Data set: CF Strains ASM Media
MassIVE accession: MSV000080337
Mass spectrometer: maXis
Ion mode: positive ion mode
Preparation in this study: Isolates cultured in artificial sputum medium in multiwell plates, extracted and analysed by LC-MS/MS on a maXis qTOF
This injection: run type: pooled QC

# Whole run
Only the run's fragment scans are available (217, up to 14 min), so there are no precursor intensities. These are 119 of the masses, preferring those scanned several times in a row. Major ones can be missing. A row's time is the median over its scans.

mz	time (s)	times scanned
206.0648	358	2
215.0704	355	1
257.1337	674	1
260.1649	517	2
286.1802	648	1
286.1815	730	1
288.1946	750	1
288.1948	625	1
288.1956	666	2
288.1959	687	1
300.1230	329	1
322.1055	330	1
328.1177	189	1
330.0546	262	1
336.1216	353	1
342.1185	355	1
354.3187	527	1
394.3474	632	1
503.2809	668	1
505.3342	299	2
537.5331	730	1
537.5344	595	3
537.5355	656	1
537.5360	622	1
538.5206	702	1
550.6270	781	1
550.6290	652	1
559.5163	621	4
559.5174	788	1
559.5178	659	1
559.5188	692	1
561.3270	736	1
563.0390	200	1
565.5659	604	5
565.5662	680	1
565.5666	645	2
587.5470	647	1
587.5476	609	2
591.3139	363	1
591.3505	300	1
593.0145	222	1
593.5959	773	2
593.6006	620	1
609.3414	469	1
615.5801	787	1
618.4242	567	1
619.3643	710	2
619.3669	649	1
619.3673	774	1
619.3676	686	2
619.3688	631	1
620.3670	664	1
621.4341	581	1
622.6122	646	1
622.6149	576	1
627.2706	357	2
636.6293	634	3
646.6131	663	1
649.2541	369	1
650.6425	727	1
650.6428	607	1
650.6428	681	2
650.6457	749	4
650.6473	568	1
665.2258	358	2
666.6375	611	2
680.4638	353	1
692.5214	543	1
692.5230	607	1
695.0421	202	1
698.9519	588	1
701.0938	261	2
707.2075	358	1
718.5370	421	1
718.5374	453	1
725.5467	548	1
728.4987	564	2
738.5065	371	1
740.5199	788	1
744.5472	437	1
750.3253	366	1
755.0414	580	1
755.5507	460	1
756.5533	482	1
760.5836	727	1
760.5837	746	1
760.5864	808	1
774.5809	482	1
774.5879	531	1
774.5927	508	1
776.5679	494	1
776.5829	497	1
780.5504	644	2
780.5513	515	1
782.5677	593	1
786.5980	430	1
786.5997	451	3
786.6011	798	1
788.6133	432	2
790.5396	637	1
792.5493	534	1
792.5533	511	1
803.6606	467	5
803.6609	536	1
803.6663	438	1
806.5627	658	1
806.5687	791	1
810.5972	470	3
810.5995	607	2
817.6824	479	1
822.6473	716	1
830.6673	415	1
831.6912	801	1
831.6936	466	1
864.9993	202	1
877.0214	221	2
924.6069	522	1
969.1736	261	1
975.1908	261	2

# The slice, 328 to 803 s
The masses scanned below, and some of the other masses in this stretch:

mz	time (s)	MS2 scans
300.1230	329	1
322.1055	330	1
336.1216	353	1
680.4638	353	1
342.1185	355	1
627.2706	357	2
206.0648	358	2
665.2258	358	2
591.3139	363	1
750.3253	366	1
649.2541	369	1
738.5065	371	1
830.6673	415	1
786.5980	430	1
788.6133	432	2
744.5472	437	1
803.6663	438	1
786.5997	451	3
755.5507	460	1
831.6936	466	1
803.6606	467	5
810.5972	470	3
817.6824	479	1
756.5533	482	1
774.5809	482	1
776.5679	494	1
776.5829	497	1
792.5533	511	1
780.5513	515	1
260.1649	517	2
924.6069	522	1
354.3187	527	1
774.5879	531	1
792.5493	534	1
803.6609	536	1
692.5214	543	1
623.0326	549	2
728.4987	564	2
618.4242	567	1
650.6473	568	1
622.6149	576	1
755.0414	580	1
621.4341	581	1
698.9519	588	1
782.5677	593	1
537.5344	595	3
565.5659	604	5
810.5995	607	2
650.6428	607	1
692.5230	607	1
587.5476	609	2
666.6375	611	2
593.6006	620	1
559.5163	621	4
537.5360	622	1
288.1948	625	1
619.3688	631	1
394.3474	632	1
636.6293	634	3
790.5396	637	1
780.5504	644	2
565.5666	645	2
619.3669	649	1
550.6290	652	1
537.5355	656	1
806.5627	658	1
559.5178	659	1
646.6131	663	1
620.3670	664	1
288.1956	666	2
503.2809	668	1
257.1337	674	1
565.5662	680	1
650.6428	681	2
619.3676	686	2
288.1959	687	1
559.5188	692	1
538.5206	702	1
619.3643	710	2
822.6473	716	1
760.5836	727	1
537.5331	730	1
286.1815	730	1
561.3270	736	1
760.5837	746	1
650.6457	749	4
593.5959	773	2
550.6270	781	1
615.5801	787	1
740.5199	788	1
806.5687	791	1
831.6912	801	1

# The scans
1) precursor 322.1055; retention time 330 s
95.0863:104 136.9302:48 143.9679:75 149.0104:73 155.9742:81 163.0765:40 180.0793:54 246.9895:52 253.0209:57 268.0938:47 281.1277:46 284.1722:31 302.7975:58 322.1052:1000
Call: The ion is C17H17NNaO4+. This ion alone may not settle the call.

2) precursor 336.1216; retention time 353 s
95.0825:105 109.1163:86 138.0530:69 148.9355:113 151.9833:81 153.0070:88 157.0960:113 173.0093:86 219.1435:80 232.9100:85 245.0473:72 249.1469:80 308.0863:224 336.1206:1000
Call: The ion is C18H19NNaO4+. This scan alone may not settle the call.

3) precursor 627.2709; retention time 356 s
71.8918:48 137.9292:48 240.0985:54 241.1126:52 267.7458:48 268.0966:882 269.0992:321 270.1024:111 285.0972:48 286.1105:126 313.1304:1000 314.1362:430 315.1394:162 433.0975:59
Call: Ion formula probably C36H39N2O8+.
Annotated peaks:
- 285.0972 = C13H17O7+
- 268.0966 = C16H14NO3+
Ranked candidates for C36H38N2O8 [M+H]+:
- CCOC(=O)C(C1=NCCCCC1)=C(O)c1ccccc1C(=O)N1CCCCC=C1C(C(=O)OCC)=C1OC(=O)c2ccccc21: 19%
- CCOC(=O)C(C1=CCCCCN1C(=O)c1ccccc1C(=O)C(C(=O)OCC)C1=NCCCCC1)=C1OC(=O)c2ccccc21: 10%
- none of these: 71%

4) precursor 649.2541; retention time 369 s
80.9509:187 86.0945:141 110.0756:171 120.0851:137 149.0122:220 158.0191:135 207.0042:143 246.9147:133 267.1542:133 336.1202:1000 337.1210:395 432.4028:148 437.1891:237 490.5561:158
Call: Ion C36H38N2NaO8+, likely [2M+Na]+ of C18H19NO4; structure open. This ion alone may not settle the call.
Annotated peaks:
- 267.1542 = C10H23N2O6+

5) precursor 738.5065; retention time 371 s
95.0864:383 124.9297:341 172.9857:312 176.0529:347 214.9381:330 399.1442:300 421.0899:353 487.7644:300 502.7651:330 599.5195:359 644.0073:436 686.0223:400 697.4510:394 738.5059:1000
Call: Ion formula probably C41H73NO8P+.

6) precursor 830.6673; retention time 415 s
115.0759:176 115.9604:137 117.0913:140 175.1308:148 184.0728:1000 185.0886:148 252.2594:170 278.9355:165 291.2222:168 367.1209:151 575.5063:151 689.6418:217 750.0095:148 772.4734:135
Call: Ion formula probably C47H93NO8P+.

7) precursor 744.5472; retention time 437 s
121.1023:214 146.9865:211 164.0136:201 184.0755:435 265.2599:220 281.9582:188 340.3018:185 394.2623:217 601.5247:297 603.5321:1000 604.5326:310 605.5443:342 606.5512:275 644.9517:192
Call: Precursor loses C2H8NO4P to 603.5321. Low-mass fragments fit 121.1023 C9H13+.

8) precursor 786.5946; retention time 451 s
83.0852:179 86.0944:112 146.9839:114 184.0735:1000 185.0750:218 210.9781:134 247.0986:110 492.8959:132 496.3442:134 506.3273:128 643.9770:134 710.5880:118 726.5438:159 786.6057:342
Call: The ion is C44H85NO8P+. This scan alone may not settle the call.
Annotated peaks:
- 786.6057 = precursor
- 726.5438 = C41H77NO7P+ (loss of C3H8O)
- 506.3273 = C25H49NO7P+
- 496.3442 = C24H51NO7P+
- 184.0735 = C5H15NO4P+
- 146.9839 = C4H4O4P+
- 83.0852 = C6H11+

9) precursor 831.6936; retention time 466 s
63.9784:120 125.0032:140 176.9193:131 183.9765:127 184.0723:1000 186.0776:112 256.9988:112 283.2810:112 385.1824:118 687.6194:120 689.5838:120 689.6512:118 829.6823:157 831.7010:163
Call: Probably SM 42:1;O3, C47H95N2O7P, as [M+H]+.
Annotated peaks:
- 831.7010 = precursor
- 689.5838 = C40H82O6P+
- 184.0723 = C5H15NO4P+

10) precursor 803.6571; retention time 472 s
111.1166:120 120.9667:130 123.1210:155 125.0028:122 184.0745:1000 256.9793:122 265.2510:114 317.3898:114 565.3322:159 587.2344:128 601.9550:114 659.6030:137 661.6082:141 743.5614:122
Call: Ion formula probably C45H92N2O7P+. This scan alone may not settle the call.
Annotated peaks:
- 265.2510 = C18H33O+
- 111.1166 = C8H15+

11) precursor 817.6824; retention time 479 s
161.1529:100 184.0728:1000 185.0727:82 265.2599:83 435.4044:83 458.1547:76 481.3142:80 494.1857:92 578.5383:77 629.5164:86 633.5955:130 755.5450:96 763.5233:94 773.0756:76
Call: Probably PC O-38:2, C46H90NO7P, as [M+NH4]+.
Annotated peaks:
- 184.0728 = C5H15NO4P+
- 161.1529 = C9H21O2+

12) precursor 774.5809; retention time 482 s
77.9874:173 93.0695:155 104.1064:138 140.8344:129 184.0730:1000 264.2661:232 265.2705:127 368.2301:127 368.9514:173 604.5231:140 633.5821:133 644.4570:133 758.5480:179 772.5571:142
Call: Low-mass fragments fit 104.1064 C5H14NO+.

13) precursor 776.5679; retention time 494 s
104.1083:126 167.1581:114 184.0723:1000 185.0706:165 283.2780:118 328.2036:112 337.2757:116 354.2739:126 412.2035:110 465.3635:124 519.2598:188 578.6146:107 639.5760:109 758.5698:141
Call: Low-mass fragments fit 104.1083 C5H14NO+.

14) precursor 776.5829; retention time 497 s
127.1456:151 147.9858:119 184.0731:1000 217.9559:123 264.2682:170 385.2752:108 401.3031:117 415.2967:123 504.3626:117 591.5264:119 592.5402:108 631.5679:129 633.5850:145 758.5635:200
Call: Tentatively the lipid PC 34:1;O (C42H82NO9P, [M+H]+).
Annotated peaks:
- 758.5635 = C42H81NO8P+ (loss of H2O)
- 633.5850 = C41H77O4+
- 631.5679 = C41H75O4+
- 592.5402 = C34H75NO4P+
- 401.3031 = C26H41O3+
- 385.2752 = C25H37O3+
- 264.2682 = C18H34N+
- 184.0731 = C5H15NO4P+

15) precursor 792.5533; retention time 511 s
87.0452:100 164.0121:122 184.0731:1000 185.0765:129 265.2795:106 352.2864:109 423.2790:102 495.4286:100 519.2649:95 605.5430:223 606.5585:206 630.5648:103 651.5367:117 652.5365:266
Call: Ion formula probably C45H79NO8P+.
Annotated peaks:
- 651.5367 = C43H71O4+
- 352.2864 = C21H38NO3+
- 184.0731 = C5H15NO4P+
- 87.0452 = C4H7O2+

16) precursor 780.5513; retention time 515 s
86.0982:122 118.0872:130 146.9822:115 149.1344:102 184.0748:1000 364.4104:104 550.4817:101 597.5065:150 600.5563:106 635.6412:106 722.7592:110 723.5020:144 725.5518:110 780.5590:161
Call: Ion formula probably C44H79NO8P+. Likely class: Glycerophospholipids.
Annotated peaks:
- 780.5590 = precursor
- 725.5518 = C42H78O7P+ (loss of C2HNO)
- 723.5020 = C41H72O8P+ (loss of C3H7N)
- 600.5563 = C36H74NO5+
- 550.4817 = C34H64NO4+
- 118.0872 = C5H12NO2+

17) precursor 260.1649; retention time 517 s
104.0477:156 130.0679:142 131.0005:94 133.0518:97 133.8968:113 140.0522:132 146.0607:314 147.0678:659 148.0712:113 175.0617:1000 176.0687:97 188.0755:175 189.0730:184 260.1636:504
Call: Tentatively 2-heptyl-3-hydroxy-4(1H)-Quinolone, CCCCCCCc1nc2ccccc2c(O)c1O (C16H21NO2, [M+H]+). Likely class: Quinolines and derivatives.
Annotated peaks:
- 260.1636 = precursor
- 146.0607 = C9H8NO+
Ranked candidates for C16H21NO2 [M+H]+:
- 2-heptyl-3-hydroxy-4(1H)-Quinolone, CCCCCCCc1nc2ccccc2c(O)c1O: 58%
- none of these: 42%

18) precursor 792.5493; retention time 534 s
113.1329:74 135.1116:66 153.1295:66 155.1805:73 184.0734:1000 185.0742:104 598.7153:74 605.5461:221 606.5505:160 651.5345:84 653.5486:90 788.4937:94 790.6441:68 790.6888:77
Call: Ion formula probably C45H79NO8P+.
Annotated peaks:
- 653.5486 = C43H73O4+
- 651.5345 = C43H71O4+
- 184.0734 = C5H15NO4P+
- 155.1805 = C11H23+
- 113.1329 = C8H17+

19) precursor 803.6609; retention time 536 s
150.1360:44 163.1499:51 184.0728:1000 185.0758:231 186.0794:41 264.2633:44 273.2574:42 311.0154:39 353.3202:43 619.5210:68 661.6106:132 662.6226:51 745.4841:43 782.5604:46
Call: Tentatively the lipid SM 40:1;O3 (C45H91N2O7P, [M+H]+).
Annotated peaks:
- 662.6226 = C39H85NO4P+
- 353.3202 = C26H41+
- 273.2574 = C20H33+
- 184.0728 = C5H15NO4P+

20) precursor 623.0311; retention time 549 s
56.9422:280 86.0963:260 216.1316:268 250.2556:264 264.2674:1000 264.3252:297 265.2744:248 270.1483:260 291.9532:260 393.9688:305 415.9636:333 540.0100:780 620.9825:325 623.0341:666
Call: Low-mass fragments fit 86.0963 C5H12N+.

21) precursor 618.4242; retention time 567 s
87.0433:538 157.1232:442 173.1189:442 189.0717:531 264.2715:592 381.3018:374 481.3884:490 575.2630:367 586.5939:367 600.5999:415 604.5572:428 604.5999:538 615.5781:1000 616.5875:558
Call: Low-mass fragments fit 157.1232 C9H17O2+, 87.0433 C4H7O2+.

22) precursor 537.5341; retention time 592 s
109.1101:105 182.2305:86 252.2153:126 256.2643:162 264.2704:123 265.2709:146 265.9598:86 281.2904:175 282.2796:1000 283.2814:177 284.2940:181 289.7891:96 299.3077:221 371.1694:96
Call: Ion formula probably C34H69N2O2+.
Annotated peaks:
- 299.3077 = C18H39N2O+
- 284.2940 = C18H38NO+
- 282.2796 = C18H36NO+
- 264.2704 = C18H34N+
- 256.2643 = C16H34NO+
Ranked candidates for C34H68N2O2 [M+H]+:
- N-[2-(hexadecanoylamino)ethyl]hexadecanamide, CCCCCCCCCCCCCCCC(=O)NCCNC(=O)CCCCCCCCCCCCCCC: 20%
- 2-hexyl-N-[2-(2-hexyldecanoylamino)ethyl]decanamide, CCCCCCCCC(CCCCCC)C(=O)NCCNC(=O)C(CCCCCC)CCCCCCCC: 3%
- none of these: 77%

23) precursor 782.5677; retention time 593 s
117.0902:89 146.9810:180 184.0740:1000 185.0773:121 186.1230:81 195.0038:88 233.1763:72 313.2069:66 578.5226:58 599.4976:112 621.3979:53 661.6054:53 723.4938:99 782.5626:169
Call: Probably PC 36:4, C44H80NO8P, as [M+H]+.
Annotated peaks:
- 782.5626 = precursor
- 723.4938 = C41H72O8P+ (loss of C3H9N)
- 578.5226 = C33H73NO4P+
- 233.1763 = C12H25O4+
- 195.0038 = C5H8O6P+
- 184.0740 = C5H15NO4P+
- 117.0902 = C6H13O2+

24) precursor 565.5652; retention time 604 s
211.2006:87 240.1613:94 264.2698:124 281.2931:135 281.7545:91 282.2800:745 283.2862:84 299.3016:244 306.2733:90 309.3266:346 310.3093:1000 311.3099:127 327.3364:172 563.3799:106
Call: Tentatively N-[2-(hexadecanoylamino)ethyl]octadecanamide, CCCCCCCCCCCCCCCCCC(=O)NCCNC(=O)CCCCCCCCCCCCCCC or a related isomer (C36H72N2O2, [M+H]+).
Annotated peaks:
- 327.3364 = C20H43N2O+
- 310.3093 = C20H40NO+
- 309.3266 = C20H41N2+
- 282.2800 = C18H36NO+
- 281.2931 = C18H37N2+
- 264.2698 = C18H34N+

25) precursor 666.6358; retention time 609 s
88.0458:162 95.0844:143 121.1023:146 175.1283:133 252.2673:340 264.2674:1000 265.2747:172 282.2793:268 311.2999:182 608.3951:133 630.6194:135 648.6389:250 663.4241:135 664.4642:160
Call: Tentatively the lipid Cer 42:1;O3 (C42H83NO4, [M+H]+). Much of the strong signal is not assigned to this ion.

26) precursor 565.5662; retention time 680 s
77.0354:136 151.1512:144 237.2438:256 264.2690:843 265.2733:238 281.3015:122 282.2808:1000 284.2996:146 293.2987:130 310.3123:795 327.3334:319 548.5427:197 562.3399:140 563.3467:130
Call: Ion formula probably C36H73N2O2+.
Annotated peaks:
- 548.5427 = C36H70NO2+ (loss of NH3)
- 310.3123 = C20H40NO+
- 282.2808 = C18H36NO+
- 264.2690 = C18H34N+
Ranked candidates for C36H72N2O2 [M+H]+:
- N-[2-(hexadecanoylamino)ethyl]octadecanamide, CCCCCCCCCCCCCCCCCC(=O)NCCNC(=O)CCCCCCCCCCCCCCC: 19%
- N-[4-(hexadecanoylamino)butyl]hexadecanamide, CCCCCCCCCCCCCCCC(=O)NCCCCNC(=O)CCCCCCCCCCCCCCC: 9%
- none of these: 72%

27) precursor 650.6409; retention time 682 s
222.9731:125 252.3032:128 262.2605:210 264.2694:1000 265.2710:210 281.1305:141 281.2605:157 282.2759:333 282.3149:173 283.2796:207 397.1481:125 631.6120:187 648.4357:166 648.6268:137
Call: Probably Cer 42:1;O2, C42H83NO3, as [M+H]+. Much of the strong signal is not assigned to this ion.

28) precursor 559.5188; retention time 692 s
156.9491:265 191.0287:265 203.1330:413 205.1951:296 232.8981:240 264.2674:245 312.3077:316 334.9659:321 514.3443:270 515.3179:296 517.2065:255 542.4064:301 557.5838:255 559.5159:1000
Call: Ion formula probably C34H68N2NaO2+. This ion alone may not settle the call.

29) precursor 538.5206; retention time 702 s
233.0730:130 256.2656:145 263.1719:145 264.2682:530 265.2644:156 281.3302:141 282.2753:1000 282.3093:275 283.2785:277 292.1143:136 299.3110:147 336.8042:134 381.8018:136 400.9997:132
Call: Ion formula probably C34H68NO3+. Much of the strong signal is not assigned to this ion.

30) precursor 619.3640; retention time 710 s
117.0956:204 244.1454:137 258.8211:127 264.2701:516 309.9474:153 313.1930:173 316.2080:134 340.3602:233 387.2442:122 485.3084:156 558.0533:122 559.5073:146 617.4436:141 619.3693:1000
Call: Unassigned.

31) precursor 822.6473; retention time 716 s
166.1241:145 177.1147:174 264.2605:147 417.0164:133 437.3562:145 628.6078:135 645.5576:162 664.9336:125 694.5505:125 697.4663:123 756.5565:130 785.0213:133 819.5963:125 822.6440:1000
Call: Ion formula probably C46H89NNaO9+. This ion alone may not settle the call.

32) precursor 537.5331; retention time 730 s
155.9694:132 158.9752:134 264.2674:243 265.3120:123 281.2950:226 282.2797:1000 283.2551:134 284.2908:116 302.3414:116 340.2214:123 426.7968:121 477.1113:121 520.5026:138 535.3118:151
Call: Ion formula probably C34H69N2O2+. The call may need more than this one scan.

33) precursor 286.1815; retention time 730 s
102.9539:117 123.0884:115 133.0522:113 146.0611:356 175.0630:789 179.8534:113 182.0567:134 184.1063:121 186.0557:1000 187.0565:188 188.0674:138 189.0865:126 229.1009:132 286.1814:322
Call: Ion C18H24NO2+, likely [M+H]+ of C18H23NO2; structure open.
Annotated peaks:
- 286.1814 = precursor
- 186.0557 = C11H8NO2+
- 146.0611 = C9H8NO+
Ranked candidates for C18H23NO2 [M+H]+:
- 1-hydroxy-2-(non-1-en-1-yl)quinolin-4-one, CCCCCCCC=Cc1cc(=O)c2ccccc2n1O: 15%
- 1-hydroxy-2-[(E)-non-2-enyl]quinolin-4-one, CCCCCCC=CCc1cc(=O)c2ccccc2n1O: 7%
- none of these: 78%

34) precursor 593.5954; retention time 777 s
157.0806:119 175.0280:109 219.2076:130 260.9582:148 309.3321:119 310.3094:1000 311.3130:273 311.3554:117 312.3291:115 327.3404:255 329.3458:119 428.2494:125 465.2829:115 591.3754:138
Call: Ion C38H77N2O2+, likely [M+H]+ of C38H76N2O2; structure open.

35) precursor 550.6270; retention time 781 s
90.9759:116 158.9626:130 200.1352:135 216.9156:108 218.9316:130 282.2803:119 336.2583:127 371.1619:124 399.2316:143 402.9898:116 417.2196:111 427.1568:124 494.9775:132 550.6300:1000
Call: Ion formula probably C38H80N+. This scan alone may not settle the call. Much of the strong signal is not assigned to this ion.

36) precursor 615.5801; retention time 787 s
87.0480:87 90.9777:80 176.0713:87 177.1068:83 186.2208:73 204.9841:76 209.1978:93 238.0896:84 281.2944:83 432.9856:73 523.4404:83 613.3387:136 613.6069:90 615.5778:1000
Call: Ion formula probably C38H76N2NaO2+. This ion alone may not settle the call.

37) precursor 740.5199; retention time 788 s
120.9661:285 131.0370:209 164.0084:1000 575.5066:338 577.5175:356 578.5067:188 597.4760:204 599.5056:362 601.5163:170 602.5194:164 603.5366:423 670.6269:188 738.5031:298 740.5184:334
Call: Ion formula probably C39H76NNaO8P+. This scan alone may not settle the call.
Annotated peaks:
- 740.5184 = precursor
- 602.5194 = C38H68NO4+
- 601.5163 = C37H70NaO4+
- 575.5066 = C37H67O4+
- 164.0084 = C2H8NNaO4P+

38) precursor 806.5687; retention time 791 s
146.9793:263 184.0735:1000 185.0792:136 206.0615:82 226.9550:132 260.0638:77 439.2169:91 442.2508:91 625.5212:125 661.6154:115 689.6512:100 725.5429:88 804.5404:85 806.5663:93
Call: Ion C46H81NO8P+, likely [M+H]+ of C46H80NO8P; structure open.
Annotated peaks:
- 806.5663 = precursor
- 725.5429 = C42H78O7P+ (loss of C4H3NO)
- 661.6154 = C43H81O4+
- 206.0615 = C14H8NO+
- 184.0735 = C5H15NO4P+

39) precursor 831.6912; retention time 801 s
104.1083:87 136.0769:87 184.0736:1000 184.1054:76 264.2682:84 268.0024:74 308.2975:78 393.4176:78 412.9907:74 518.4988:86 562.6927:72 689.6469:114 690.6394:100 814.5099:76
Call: Tentatively the lipid SM 42:1;O3 (C47H95N2O7P, [M+H]+).
Annotated peaks:
- 690.6394 = C44H84NO4+
- 393.4176 = C26H53N2+
- 308.2975 = C20H38NO+
- 264.2682 = C18H34N+
- 184.0736 = C5H15NO4P+
- 136.0769 = C8H10NO+
- 104.1083 = C5H14NO+

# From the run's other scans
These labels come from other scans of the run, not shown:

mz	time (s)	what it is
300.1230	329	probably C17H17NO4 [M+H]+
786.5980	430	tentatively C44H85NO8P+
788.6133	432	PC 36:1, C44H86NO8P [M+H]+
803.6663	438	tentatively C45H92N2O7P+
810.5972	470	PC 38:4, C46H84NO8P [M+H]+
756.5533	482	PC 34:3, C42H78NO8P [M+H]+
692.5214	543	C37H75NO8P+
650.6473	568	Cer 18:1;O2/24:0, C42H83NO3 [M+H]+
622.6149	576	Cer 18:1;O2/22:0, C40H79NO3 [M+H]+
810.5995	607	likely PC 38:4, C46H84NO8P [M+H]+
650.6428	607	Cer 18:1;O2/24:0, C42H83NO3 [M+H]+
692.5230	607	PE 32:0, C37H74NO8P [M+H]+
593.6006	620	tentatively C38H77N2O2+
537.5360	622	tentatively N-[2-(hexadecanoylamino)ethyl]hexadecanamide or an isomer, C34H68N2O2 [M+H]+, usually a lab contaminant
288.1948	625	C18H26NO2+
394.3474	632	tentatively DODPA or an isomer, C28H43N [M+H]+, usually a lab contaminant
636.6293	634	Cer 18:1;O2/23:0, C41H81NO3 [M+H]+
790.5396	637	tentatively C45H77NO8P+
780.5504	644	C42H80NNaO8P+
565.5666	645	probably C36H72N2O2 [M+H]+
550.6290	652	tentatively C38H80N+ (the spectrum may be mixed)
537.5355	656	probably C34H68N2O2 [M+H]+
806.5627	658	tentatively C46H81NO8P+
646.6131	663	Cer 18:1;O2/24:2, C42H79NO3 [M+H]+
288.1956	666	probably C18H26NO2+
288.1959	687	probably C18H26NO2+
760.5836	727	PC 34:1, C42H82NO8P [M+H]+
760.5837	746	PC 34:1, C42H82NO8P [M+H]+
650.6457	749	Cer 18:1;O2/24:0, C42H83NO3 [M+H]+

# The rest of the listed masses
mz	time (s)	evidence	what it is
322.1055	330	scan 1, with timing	probably [M+Na]+ of the molecule that gives 300.1230 (C17H17NO4)
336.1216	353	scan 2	probably C18H19NNaO4+
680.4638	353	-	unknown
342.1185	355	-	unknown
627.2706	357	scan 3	tentatively C36H39N2O8+
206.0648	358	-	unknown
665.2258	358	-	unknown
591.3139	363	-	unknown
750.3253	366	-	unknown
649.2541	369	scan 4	probably C18H19NO4 [2M+Na]+
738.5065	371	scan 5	tentatively C41H73NO8P+
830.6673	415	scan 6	tentatively C47H93NO8P+
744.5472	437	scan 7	unknown
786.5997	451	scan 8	probably C44H85NO8P+
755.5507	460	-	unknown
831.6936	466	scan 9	likely SM 42:1;O3, C47H95N2O7P [M+H]+
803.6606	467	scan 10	tentatively C45H92N2O7P+
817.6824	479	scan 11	likely PC O-38:2, C46H90NO7P [M+NH4]+
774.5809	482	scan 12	unknown
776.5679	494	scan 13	unknown
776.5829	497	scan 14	tentatively PC 34:1;O, C42H82NO9P [M+H]+
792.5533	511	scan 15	tentatively C45H79NO8P+
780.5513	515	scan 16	tentatively C44H79NO8P+
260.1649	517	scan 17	tentatively 2-heptyl-3-hydroxy-4(1H)-Quinolone, C16H21NO2 [M+H]+
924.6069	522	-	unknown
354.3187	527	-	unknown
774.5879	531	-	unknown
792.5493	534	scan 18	tentatively C45H79NO8P+
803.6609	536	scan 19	tentatively SM 40:1;O3, C45H91N2O7P [M+H]+
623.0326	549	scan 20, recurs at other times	unknown (perhaps background, or a peak's tail)
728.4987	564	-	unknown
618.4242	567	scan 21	unknown
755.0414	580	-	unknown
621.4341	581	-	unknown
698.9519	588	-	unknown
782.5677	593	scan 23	likely PC 36:4, C44H80NO8P [M+H]+
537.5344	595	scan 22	tentatively C34H69N2O2+
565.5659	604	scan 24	tentatively N-[2-(hexadecanoylamino)ethyl]octadecanamide or an isomer, C36H72N2O2 [M+H]+, usually a lab contaminant
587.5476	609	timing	probably [M+Na]+ of the molecule that gives 565.5659 (tentatively N-[2-(hexadecanoylamino)ethyl]octadecanamide or an isomer), usually a lab contaminant
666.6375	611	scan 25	tentatively Cer 42:1;O3, C42H83NO4 [M+H]+ (the spectrum may be mixed)
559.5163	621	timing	probably [M+Na]+ of the molecule that gives 537.5360 (tentatively N-[2-(hexadecanoylamino)ethyl]hexadecanamide or an isomer), usually a lab contaminant
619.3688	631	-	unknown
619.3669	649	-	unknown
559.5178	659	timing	probably [M+Na]+ of the molecule that gives 537.5355 (C34H68N2O2)
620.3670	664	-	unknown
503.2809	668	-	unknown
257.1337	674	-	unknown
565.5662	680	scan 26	tentatively C36H73N2O2+
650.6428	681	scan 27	likely Cer 42:1;O2, C42H83NO3 [M+H]+ (the spectrum may be mixed)
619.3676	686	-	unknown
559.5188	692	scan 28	tentatively C34H68N2NaO2+
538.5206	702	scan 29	tentatively C34H68NO3+ (the spectrum may be mixed)
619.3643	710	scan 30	unknown
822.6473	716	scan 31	tentatively C46H89NNaO9+
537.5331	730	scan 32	tentatively C34H69N2O2+
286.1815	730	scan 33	probably C18H23NO2 [M+H]+
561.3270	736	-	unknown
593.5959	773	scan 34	probably C38H76N2O2 [M+H]+
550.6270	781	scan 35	tentatively C38H80N+ (the spectrum may be mixed)
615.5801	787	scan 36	tentatively C38H76N2NaO2+
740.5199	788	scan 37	tentatively C39H76NNaO8P+
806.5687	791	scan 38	probably C46H80NO8P [M+H]+
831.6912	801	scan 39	tentatively SM 42:1;O3, C47H95N2O7P [M+H]+

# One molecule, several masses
- At 329 s, 2 masses probably come from one molecule, C17H17NO4: 300.1230 [M+H]+ and 322.1055 [M+Na]+.
- At 604 s, 2 masses probably come from one molecule, tentatively N-[2-(hexadecanoylamino)ethyl]octadecanamide or an isomer (C36H72N2O2), usually a lab contaminant: 565.5659 [M+H]+ and 587.5476 [M+Na]+.
- At 622 s, 2 masses probably come from one molecule, tentatively N-[2-(hexadecanoylamino)ethyl]hexadecanamide or an isomer (C34H68N2O2), usually a lab contaminant: 537.5360 [M+H]+ and 559.5163 [M+Na]+.
- At 656 s, 2 masses probably come from one molecule, C34H68N2O2: 537.5355 [M+H]+ and 559.5178 [M+Na]+.